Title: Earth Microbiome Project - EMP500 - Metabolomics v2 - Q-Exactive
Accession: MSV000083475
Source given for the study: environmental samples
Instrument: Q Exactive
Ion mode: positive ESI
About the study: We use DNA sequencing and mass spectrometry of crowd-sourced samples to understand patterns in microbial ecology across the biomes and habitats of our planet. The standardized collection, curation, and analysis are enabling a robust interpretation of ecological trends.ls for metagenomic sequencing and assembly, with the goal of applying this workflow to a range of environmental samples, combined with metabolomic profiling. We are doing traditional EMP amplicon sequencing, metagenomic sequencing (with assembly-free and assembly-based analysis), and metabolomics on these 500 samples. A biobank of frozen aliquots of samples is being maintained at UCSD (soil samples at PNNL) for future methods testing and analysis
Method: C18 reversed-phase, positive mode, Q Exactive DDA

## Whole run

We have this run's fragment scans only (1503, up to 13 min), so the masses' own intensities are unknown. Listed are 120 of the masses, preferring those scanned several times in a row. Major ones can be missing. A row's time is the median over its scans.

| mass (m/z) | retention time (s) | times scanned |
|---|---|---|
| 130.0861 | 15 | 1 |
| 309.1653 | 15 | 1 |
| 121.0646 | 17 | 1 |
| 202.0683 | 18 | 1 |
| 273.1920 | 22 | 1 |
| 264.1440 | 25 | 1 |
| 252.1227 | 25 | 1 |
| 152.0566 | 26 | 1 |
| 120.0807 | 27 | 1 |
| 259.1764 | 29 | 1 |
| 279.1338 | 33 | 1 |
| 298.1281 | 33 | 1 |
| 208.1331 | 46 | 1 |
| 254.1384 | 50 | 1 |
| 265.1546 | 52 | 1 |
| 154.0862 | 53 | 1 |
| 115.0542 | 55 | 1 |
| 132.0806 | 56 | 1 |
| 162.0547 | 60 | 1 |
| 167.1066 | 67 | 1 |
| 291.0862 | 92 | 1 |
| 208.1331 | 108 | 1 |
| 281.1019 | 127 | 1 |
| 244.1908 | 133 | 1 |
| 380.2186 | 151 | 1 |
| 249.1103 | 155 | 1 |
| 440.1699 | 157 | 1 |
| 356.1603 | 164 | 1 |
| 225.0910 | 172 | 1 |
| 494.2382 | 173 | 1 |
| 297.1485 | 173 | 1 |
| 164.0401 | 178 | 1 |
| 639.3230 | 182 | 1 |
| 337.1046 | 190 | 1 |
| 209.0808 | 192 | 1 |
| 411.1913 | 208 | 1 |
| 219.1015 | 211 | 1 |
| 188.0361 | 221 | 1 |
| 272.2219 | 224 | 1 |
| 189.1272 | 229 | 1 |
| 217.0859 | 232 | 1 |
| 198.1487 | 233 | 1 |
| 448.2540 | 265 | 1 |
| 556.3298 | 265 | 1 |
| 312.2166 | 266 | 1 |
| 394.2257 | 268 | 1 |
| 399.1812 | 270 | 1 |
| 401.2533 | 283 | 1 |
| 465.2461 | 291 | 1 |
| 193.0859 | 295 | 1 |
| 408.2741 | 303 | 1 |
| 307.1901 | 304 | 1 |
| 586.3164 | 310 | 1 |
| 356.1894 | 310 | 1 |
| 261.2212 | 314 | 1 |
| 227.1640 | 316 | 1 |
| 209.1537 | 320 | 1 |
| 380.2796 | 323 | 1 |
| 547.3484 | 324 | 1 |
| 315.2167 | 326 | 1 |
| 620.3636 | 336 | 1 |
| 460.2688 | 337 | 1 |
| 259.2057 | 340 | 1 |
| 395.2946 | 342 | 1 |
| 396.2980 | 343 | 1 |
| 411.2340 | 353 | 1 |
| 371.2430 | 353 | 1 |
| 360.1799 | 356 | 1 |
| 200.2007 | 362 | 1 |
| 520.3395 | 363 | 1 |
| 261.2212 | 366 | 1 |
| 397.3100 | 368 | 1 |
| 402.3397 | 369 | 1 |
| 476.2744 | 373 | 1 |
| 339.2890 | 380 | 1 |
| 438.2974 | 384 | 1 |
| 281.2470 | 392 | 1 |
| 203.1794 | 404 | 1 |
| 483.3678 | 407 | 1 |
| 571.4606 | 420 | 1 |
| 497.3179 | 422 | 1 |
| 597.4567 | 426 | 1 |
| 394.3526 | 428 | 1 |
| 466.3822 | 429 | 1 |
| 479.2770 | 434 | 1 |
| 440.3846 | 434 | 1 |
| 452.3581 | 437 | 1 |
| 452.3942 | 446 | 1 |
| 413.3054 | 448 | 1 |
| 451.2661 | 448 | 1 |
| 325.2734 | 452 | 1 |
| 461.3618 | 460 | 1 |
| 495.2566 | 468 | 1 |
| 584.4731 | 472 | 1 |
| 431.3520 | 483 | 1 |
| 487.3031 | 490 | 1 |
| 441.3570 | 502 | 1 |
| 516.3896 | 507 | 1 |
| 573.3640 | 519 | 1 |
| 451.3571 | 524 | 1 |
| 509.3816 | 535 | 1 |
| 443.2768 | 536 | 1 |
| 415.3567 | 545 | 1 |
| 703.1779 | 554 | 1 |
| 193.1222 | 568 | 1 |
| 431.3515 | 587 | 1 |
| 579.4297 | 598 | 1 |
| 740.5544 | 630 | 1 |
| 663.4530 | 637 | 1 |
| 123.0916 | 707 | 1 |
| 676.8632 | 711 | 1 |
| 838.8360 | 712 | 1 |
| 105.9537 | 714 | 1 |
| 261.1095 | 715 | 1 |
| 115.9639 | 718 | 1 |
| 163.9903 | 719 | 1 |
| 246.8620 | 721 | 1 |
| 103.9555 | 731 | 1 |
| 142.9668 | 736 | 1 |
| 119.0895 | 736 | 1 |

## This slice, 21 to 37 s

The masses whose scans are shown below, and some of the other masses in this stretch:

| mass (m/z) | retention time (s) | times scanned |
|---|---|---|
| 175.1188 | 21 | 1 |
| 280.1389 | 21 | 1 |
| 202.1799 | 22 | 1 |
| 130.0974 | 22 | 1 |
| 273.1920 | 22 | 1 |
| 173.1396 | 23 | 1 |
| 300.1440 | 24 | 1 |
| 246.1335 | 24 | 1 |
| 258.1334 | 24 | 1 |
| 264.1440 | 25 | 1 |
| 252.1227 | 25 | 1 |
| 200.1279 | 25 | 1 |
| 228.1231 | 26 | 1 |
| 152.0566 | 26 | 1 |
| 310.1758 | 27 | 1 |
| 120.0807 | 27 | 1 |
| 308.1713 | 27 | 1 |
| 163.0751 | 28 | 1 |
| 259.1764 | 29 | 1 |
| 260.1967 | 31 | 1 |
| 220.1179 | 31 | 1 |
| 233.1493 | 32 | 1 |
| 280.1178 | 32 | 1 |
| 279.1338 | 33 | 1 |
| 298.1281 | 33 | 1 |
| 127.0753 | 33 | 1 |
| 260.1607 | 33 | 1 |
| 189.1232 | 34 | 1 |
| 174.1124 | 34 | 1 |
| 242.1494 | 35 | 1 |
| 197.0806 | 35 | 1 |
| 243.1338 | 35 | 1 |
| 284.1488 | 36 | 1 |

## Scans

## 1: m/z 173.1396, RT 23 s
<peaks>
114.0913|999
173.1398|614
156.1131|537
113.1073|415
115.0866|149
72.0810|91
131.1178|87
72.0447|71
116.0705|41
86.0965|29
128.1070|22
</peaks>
C7H16N4O, seen as [M+H]+. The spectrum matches Acetylagmatine, CC(=O)NCCCCN=C(N)N (MSI level 2).
Peak assignments:
113.1073 = C6H13N2+ (loss of CH4N2O)
114.0913 = C6H12NO+ (*CCCCNC(C)=O)
115.0866 = C5H11N2O+ (loss of C2H6N2)
131.1178 = C6H15N2O+ (loss of CH2N2)
156.1131 = C7H14N3O+ (loss of NH3)
173.1398 = C7H17N4O+ precursor

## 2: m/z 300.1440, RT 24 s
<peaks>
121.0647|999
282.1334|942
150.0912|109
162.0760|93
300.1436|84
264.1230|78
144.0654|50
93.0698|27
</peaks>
C14H22NO6+; most likely C14H21NO6 as [M+H]+. No structure assigned. Estimated probability 0.99.
Peak assignments:
121.0647 = C8H9O+
144.0654 = C6H10NO3+
150.0912 = C9H12NO+
162.0760 = C6H12NO4+
264.1230 = C14H18NO4+ (loss of 2 H2O)
282.1334 = C14H20NO5+ (loss of H2O)
300.1436 = C14H22NO6+ precursor
Possible structures for C14H21NO6 [M+H]+ (probability):
0.06 Oc1ccc(CCNCC2(O)OCC(O)C(O)C2O)cc1 (in silico)
0.05 OCC1OC(O)(CNCCc2ccc(O)cc2)C(O)C1O (in silico)
0.89 not listed

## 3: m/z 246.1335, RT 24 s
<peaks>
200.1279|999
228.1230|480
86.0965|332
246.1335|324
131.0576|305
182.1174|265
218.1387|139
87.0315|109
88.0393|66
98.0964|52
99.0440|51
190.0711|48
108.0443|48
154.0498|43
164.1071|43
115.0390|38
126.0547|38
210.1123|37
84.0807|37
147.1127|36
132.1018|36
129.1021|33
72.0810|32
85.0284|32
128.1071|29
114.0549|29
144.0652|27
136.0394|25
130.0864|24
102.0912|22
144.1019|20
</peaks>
The ion is C11H20NO5+. Estimated probability 1.00. Class: Carboxylic acids and derivatives.
Peak assignments:
86.0965 = C5H12N+
88.0393 = C3H6NO2+
98.0964 = C6H12N+
99.0440 = C5H7O2+
108.0443 = C6H6NO+
164.1071 = C10H14NO+
182.1174 = C10H16NO2+ (loss of CH2O2 + H2O)
190.0711 = C7H12NO5+ (loss of C4H8)
200.1279 = C10H18NO3+ (loss of CH2O2)
218.1387 = C10H20NO4+ (loss of CO)
228.1230 = C11H18NO4+ (loss of H2O)
246.1335 = C11H20NO5+ precursor

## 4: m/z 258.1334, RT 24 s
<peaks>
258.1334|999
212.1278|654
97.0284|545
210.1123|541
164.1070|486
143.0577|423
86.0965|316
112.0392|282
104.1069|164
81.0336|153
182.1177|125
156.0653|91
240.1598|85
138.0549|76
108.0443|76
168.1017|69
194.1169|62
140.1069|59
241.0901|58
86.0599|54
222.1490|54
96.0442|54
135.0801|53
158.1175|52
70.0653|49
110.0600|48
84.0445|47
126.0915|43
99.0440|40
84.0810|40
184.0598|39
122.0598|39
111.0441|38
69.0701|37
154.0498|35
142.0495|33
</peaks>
The ion is C12H20NO5+. Estimated probability 0.99.
Peak assignments:
69.0701 = C5H9+
70.0653 = C4H8N+
81.0336 = C5H5O+
84.0445 = C4H6NO+
84.0810 = C5H10N+
86.0599 = C4H8NO+
86.0965 = C5H12N+
96.0442 = C5H6NO+
97.0284 = C5H5O2+
99.0440 = C5H7O2+
104.1069 = C5H14NO+
108.0443 = C6H6NO+
110.0600 = C6H8NO+
111.0441 = C6H7O2+
112.0392 = C5H6NO2+
122.0598 = C7H8NO+
126.0915 = C7H12NO+
135.0801 = C9H11O+
138.0549 = C7H8NO2+
140.1069 = C8H14NO+
142.0495 = C6H8NO3+
154.0498 = C7H8NO3+
156.0653 = C7H10NO3+
158.1175 = C8H16NO2+
164.1070 = C10H14NO+ (loss of C2H6O4)
168.1017 = C9H14NO2+ (loss of C3H6O3)
182.1177 = C10H16NO2+ (loss of C2H4O3)
184.0598 = C8H10NO4+ (loss of C4H10O)
194.1169 = C11H16NO2+ (loss of CH2O2 + H2O)
210.1123 = C11H16NO3+ (loss of CH4O2)
212.1278 = C11H18NO3+ (loss of CH2O2)
258.1334 = C12H20NO5+ precursor

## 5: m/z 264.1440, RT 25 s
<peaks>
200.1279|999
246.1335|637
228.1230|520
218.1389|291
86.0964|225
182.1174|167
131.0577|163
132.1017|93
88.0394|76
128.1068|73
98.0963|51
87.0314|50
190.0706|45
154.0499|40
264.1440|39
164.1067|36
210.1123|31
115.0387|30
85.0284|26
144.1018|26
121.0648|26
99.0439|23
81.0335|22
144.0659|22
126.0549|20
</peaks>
Level 3: related to the [M+H]+ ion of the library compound, CC(C)CC(NC(C=O)C(O)C(O)C(O)CO)C(=O)O, with -CH2O (-30.0106 Da). 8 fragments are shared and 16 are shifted. Likely C11H21NO6, observed as [M+H]+. The formula is firmer than the structure.
Peak assignments:
85.0284 = C4H5O2+
86.0964 = C5H12N+
88.0394 = C3H6NO2+
98.0963 = C6H12N+
99.0439 = C5H7O2+
126.0549 = C6H8NO2+
128.1068 = C7H14NO+
132.1017 = C6H14NO2+
144.0659 = C6H10NO3+
144.1018 = C7H14NO2+
164.1067 = C10H14NO+
182.1174 = C10H16NO2+
190.0706 = C7H12NO5+ (loss of C4H10O)
200.1279 = C10H18NO3+ (loss of CH2O2 + H2O)
210.1123 = C11H16NO3+ (loss of 3 H2O)
218.1389 = C10H20NO4+ (loss of CH2O2)
228.1230 = C11H18NO4+ (loss of 2 H2O)
246.1335 = C11H20NO5+ (loss of H2O)
264.1440 = C11H22NO6+ precursor

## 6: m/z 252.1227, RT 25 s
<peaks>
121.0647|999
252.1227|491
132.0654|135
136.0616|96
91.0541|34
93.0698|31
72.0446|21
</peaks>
The ion is C13H18NO4+. Estimated probability 0.99.
Peak assignments:
121.0647 = C8H9O+
132.0654 = C5H10NO3+
252.1227 = C13H18NO4+ precursor

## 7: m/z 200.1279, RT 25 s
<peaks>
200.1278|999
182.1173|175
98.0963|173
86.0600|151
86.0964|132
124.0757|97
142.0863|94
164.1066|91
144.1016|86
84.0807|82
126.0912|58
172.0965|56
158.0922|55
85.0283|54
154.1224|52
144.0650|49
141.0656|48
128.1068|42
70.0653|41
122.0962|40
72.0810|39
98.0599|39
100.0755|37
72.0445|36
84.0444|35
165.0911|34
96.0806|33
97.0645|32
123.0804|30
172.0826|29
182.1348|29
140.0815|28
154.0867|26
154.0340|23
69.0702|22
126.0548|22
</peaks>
The ion is C10H18NO3+. Estimated probability 0.96.
Peak assignments:
69.0702 = C5H9+
70.0653 = C4H8N+
72.0445 = C3H6NO+
72.0810 = C4H10N+
84.0444 = C4H6NO+
84.0807 = C5H10N+
85.0283 = C4H5O2+
86.0600 = C4H8NO+
86.0964 = C5H12N+
96.0806 = C6H10N+
97.0645 = C6H9O+
98.0599 = C5H8NO+
98.0963 = C6H12N+
100.0755 = C5H10NO+
122.0962 = C8H12N+ (loss of C2H6O3)
123.0804 = C8H11O+ (loss of C2H7NO2)
124.0757 = C7H10NO+ (loss of C3H8O2)
126.0548 = C6H8NO2+ (loss of C4H10O)
126.0912 = C7H12NO+ (loss of C3H6O2)
128.1068 = C7H14NO+ (loss of C3H4O2)
142.0863 = C7H12NO2+ (loss of C3H6O)
144.0650 = C6H10NO3+ (loss of C4H8)
144.1016 = C7H14NO2+ (loss of C3H4O)
154.0867 = C8H12NO2+ (loss of C2H6O)
154.1224 = C9H16NO+ (loss of CH2O2)
164.1066 = C10H14NO+ (loss of 2 H2O)
165.0911 = C10H13O2+ (loss of H2O + NH3)
172.0965 = C8H14NO3+ (loss of C2H4)
182.1173 = C10H16NO2+ (loss of H2O)
200.1278 = C10H18NO3+ precursor

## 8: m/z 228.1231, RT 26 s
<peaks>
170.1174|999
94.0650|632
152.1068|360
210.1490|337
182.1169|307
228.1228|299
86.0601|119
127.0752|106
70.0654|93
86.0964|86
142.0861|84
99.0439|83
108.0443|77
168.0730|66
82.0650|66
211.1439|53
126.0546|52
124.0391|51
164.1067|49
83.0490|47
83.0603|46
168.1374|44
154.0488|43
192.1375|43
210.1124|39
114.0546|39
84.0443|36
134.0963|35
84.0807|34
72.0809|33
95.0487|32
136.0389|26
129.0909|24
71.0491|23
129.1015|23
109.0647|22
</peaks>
The ion is C11H18NO4+. Estimated probability 0.99.
Peak assignments:
70.0654 = C4H8N+
82.0650 = C5H8N+
83.0490 = C5H7O+
86.0601 = C4H8NO+
86.0964 = C5H12N+
94.0650 = C6H8N+
99.0439 = C5H7O2+
108.0443 = C6H6NO+
124.0391 = C6H6NO2+
126.0546 = C6H8NO2+
127.0752 = C7H11O2+
142.0861 = C7H12NO2+ (loss of C4H6O2)
152.1068 = C9H14NO+ (loss of C2H4O3)
154.0488 = C7H8NO3+ (loss of C4H10O)
164.1067 = C10H14NO+ (loss of CH2O2 + H2O)
170.1174 = C9H16NO2+ (loss of C2H2O2)
182.1169 = C10H16NO2+ (loss of CH2O2)
228.1228 = C11H18NO4+ precursor

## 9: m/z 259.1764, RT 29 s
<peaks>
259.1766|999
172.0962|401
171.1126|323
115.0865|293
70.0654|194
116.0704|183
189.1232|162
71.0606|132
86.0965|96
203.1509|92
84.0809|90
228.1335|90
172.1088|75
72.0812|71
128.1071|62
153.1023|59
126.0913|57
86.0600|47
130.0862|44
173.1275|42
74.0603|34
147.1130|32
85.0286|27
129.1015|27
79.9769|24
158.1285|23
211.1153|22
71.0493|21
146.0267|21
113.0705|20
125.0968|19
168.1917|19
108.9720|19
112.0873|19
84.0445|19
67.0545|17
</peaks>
C11H23N4O3+; most likely C11H22N4O3 as [M+H]+. No structure assigned. Estimated probability 0.95.
Peak assignments:
67.0545 = C5H7+
70.0654 = C4H8N+
71.0493 = C4H7O+
71.0606 = C3H7N2+
72.0812 = C4H10N+
74.0603 = C3H8NO+
84.0445 = C4H6NO+
84.0809 = C5H10N+
85.0286 = C4H5O2+
86.0600 = C4H8NO+
86.0965 = C5H12N+
112.0873 = C5H10N3+
113.0705 = C5H9N2O+
115.0865 = C5H11N2O+
116.0704 = C5H10NO2+
125.0968 = C8H13O+
126.0913 = C7H12NO+
128.1071 = C7H14NO+
129.1015 = C6H13N2O+
130.0862 = C6H12NO2+
147.1130 = C6H15N2O2+
153.1023 = C8H13N2O+
158.1285 = C7H16N3O+
171.1126 = C8H15N2O2+ (loss of C3H8N2O)
172.0962 = C8H14NO3+ (loss of C3H9N3)
172.1088 = C7H14N3O2+ (loss of C4H9NO)
173.1275 = C8H17N2O2+ (loss of C3H6N2O)
189.1232 = C8H17N2O3+ (loss of C3H6N2)
203.1509 = C8H19N4O2+ (loss of C3H4O)
228.1335 = C10H18N3O3+ (loss of CH5N)
259.1766 = C11H23N4O3+ precursor
Possible structures for C11H22N4O3 [M+H]+ (probability):
0.15 CCC(=O)NC(CCCNC(=NC)NC)C(=O)O (in silico)
0.85 not listed

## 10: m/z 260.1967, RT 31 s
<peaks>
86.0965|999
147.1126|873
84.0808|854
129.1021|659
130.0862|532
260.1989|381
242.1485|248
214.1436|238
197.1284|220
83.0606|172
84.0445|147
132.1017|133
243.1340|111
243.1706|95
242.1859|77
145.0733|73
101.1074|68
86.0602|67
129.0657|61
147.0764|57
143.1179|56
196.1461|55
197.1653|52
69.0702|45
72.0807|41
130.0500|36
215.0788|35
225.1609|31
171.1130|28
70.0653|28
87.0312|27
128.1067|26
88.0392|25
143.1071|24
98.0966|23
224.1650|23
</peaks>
C12H26N3O3+; most likely C12H25N3O3 as [M+H]+. No structure assigned. Estimated probability 0.99. Class: Carboxylic acids and derivatives.
Peak assignments:
69.0702 = C5H9+
72.0807 = C4H10N+
83.0606 = C4H7N2+
84.0445 = C4H6NO+
84.0808 = C5H10N+
86.0602 = C4H8NO+
86.0965 = C5H12N+
101.1074 = C5H13N2+
129.0657 = C5H9N2O2+
129.1021 = C6H13N2O+
130.0862 = C6H12NO2+
132.1017 = C6H14NO2+
143.1179 = C7H15N2O+
147.0764 = C5H11N2O3+
147.1126 = C6H15N2O2+
197.1284 = C10H17N2O2+
197.1653 = C11H21N2O+ (loss of CH5NO2)
214.1436 = C11H20NO3+ (loss of CH6N2)
242.1859 = C12H24N3O2+ (loss of H2O)
243.1706 = C12H23N2O3+ (loss of NH3)
260.1989 = C12H26N3O3+ precursor
Possible structures for C12H25N3O3 [M+H]+ (probability):
0.13 leucyllysine, CC(C)CC(N)C(=O)NC(CCCCN)C(=O)O
0.04 isoleucyl-lysine, CCC(C)C(N)C(=O)NC(CCCCN)C(=O)O
0.83 not listed

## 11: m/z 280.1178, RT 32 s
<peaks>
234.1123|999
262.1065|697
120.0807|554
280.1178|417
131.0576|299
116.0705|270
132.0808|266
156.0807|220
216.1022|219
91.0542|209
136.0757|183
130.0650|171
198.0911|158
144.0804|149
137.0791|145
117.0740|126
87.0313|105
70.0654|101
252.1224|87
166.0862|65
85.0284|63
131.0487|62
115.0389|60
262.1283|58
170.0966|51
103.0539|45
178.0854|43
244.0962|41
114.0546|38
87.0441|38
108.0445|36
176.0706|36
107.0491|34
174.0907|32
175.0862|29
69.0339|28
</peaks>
The ion is C14H18NO5+. Estimated probability 0.99.
Peak assignments:
70.0654 = C4H8N+
85.0284 = C4H5O2+
91.0542 = C7H7+
103.0539 = C8H7+
115.0389 = C5H7O3+
116.0705 = C5H10NO2+
120.0807 = C8H10N+
130.0650 = C9H8N+
131.0487 = C9H7O+
132.0808 = C9H10N+
136.0757 = C8H10NO+
144.0804 = C10H10N+
156.0807 = C11H10N+
166.0862 = C9H12NO2+
170.0966 = C12H12N+
178.0854 = C10H12NO2+
198.0911 = C13H12NO+
216.1022 = C13H14NO2+ (loss of CH2O2 + H2O)
234.1123 = C13H16NO3+ (loss of CH2O2)
244.0962 = C14H14NO3+ (loss of 2 H2O)
252.1224 = C13H18NO4+ (loss of CO)
262.1065 = C14H16NO4+ (loss of H2O)
280.1178 = C14H18NO5+ precursor

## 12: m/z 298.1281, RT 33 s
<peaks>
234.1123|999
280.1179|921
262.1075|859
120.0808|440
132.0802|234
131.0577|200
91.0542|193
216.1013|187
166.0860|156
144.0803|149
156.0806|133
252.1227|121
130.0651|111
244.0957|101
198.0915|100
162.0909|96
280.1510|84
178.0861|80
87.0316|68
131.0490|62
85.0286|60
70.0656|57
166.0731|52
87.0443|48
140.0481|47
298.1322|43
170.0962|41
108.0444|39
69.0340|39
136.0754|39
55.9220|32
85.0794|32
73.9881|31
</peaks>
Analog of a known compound (O=CC(NC(Cc1ccccc1)C(=O)O)C(O)C(O)C(O)CO); mass difference -30.0106, -CH2O. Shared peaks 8, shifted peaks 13. Ion C14H20NO6+, neutral C14H19NO6. Treat the relationship as a lead only.
Peak assignments:
69.0340 = C4H5O+
85.0286 = C4H5O2+
87.0443 = C4H7O2+
91.0542 = C7H7+
120.0808 = C8H10N+
130.0651 = C9H8N+
131.0490 = C9H7O+
132.0802 = C9H10N+
136.0754 = C8H10NO+
144.0803 = C10H10N+
156.0806 = C11H10N+
162.0909 = C10H12NO+
166.0860 = C9H12NO2+
170.0962 = C12H12N+
178.0861 = C10H12NO2+
198.0915 = C13H12NO+
216.1013 = C13H14NO2+
234.1123 = C13H16NO3+ (loss of CH2O2 + H2O)
244.0957 = C14H14NO3+ (loss of 3 H2O)
252.1227 = C13H18NO4+ (loss of CH2O2)
262.1075 = C14H16NO4+ (loss of 2 H2O)
280.1179 = C14H18NO5+ (loss of H2O)

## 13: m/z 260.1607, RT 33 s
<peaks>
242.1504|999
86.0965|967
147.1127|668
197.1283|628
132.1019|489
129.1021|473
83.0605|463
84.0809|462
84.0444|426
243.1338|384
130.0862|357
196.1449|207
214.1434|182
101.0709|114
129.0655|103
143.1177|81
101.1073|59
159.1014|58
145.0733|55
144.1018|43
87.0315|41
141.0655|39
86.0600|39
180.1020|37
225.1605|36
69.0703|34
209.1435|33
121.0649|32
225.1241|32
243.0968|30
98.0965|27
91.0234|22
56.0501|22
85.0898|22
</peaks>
C11H22N3O4+; most likely C11H21N3O4 as [M+H]+. No structure assigned. Estimated probability 0.94.
Peak assignments:
83.0605 = C4H7N2+
84.0444 = C4H6NO+
84.0809 = C5H10N+
86.0965 = C5H12N+
101.0709 = C4H9N2O+
101.1073 = C5H13N2+
129.0655 = C5H9N2O2+
129.1021 = C6H13N2O+
130.0862 = C6H12NO2+
132.1019 = C6H14NO2+
143.1177 = C7H15N2O+
144.1018 = C7H14NO2+
147.1127 = C6H15N2O2+
159.1014 = C8H15O3+
196.1449 = C10H18N3O+ (loss of CH2O2 + H2O)
197.1283 = C10H17N2O2+ (loss of CH5NO2)
242.1504 = C11H20N3O3+ (loss of H2O)
243.1338 = C11H19N2O4+ (loss of NH3)
Possible structures for C11H21N3O4 [M+H]+ (probability):
0.10 Gln-Ile, CCC(C)C(NC(=O)C(N)CCC(N)=O)C(=O)O
0.06 Gln-Leu, CC(C)CC(NC(=O)C(N)CCC(N)=O)C(=O)O
0.84 not listed

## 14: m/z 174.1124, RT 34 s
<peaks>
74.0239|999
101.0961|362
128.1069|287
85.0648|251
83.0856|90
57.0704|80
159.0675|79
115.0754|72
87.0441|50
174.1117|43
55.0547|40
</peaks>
C8H16NO3+; most likely C8H15NO3 as [M+H]+. No structure assigned. Estimated probability 0.97. Class: Carboxylic acids and derivatives.
Peak assignments:
57.0704 = C4H9+
74.0239 = C2H4NO2+
83.0856 = C6H11+ (loss of C2H5NO3)
85.0648 = C5H9O+ (loss of C3H7NO2)
87.0441 = C4H7O2+ (loss of C4H9NO)
101.0961 = C6H13O+ (loss of C2H3NO2)
115.0754 = C6H11O2+ (loss of C2H5NO)
128.1069 = C7H14NO+ (loss of CH2O2)
174.1117 = C8H16NO3+ precursor
Possible structures for C8H15NO3 [M+H]+ (probability):
0.24 2-amino-4-oxooctanoic acid, CCCCC(=O)CC(N)C(=O)O
0.06 CC(C)CC(=O)CC(N)C(=O)O (in silico)
0.70 not listed

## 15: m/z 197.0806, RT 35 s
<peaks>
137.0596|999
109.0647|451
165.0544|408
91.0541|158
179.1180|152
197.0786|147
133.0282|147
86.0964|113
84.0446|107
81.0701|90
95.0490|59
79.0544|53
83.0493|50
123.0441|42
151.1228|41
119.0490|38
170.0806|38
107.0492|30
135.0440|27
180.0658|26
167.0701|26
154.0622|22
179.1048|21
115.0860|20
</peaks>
Losses from the precursor: CH4O to 165.0544, C2H4O2 to 137.0596. Small ions: 109.0647 C7H9O+, 95.0490 C6H7O+, 91.0541 C7H7+, 83.0493 C5H7O+, 81.0701 C6H9+, 79.0544 C6H7+.

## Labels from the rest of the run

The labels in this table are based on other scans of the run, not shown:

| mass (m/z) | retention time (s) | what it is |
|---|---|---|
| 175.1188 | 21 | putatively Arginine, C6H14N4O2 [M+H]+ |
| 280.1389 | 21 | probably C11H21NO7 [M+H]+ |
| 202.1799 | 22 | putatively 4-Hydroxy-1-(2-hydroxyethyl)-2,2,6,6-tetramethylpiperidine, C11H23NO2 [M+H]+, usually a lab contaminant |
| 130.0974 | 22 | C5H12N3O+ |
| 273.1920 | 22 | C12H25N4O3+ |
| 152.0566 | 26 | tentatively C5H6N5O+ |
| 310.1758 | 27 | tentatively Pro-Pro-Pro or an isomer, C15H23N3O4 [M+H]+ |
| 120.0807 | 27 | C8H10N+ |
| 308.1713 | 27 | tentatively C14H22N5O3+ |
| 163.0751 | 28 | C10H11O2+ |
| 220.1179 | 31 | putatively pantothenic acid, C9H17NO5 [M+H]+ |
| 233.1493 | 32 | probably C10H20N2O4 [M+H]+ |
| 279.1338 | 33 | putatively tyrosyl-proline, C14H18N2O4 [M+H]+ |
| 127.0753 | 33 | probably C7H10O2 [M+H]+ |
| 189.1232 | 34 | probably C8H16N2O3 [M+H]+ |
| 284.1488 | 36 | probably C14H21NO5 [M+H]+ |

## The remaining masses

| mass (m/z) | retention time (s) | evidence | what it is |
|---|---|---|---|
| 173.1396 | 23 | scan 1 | putatively Acetylagmatine, C7H16N4O [M+H]+ |
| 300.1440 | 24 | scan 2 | probably C14H21NO6 [M+H]+ |
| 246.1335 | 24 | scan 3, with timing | probably [M+H-H2O]+ of the molecule that gives 264.1440 (C11H21NO6) |
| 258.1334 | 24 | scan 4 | C12H20NO5+ |
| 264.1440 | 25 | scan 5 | probably C11H21NO6 [M+H]+ |
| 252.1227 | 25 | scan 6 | C13H18NO4+ |
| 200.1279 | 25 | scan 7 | C10H18NO3+ |
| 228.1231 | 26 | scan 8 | C11H18NO4+ |
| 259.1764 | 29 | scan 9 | probably C11H22N4O3 [M+H]+ |
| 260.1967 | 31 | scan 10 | probably C12H25N3O3 [M+H]+ |
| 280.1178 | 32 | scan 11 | C14H18NO5+ |
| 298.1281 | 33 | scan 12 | C14H20NO6+ |
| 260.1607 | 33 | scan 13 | probably C11H21N3O4 [M+H]+ |
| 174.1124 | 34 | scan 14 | probably C8H15NO3 [M+H]+ |
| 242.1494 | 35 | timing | probably [M+H-H2O]+ of the molecule that gives 260.1607 (C11H21N3O4) |
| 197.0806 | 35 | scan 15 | no label |
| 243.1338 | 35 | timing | probably [M+H-NH3]+ of the molecule that gives 260.1607 (C11H21N3O4) |

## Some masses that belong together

- At 25 s, 2 masses probably come from one molecule, C11H21NO6: 264.1440 [M+H]+ and 246.1335 [M+H-H2O]+.
- At 33 s, 3 masses probably come from one molecule, C11H21N3O4: 260.1607 [M+H]+, 242.1494 [M+H-H2O]+ and 243.1338 [M+H-NH3]+.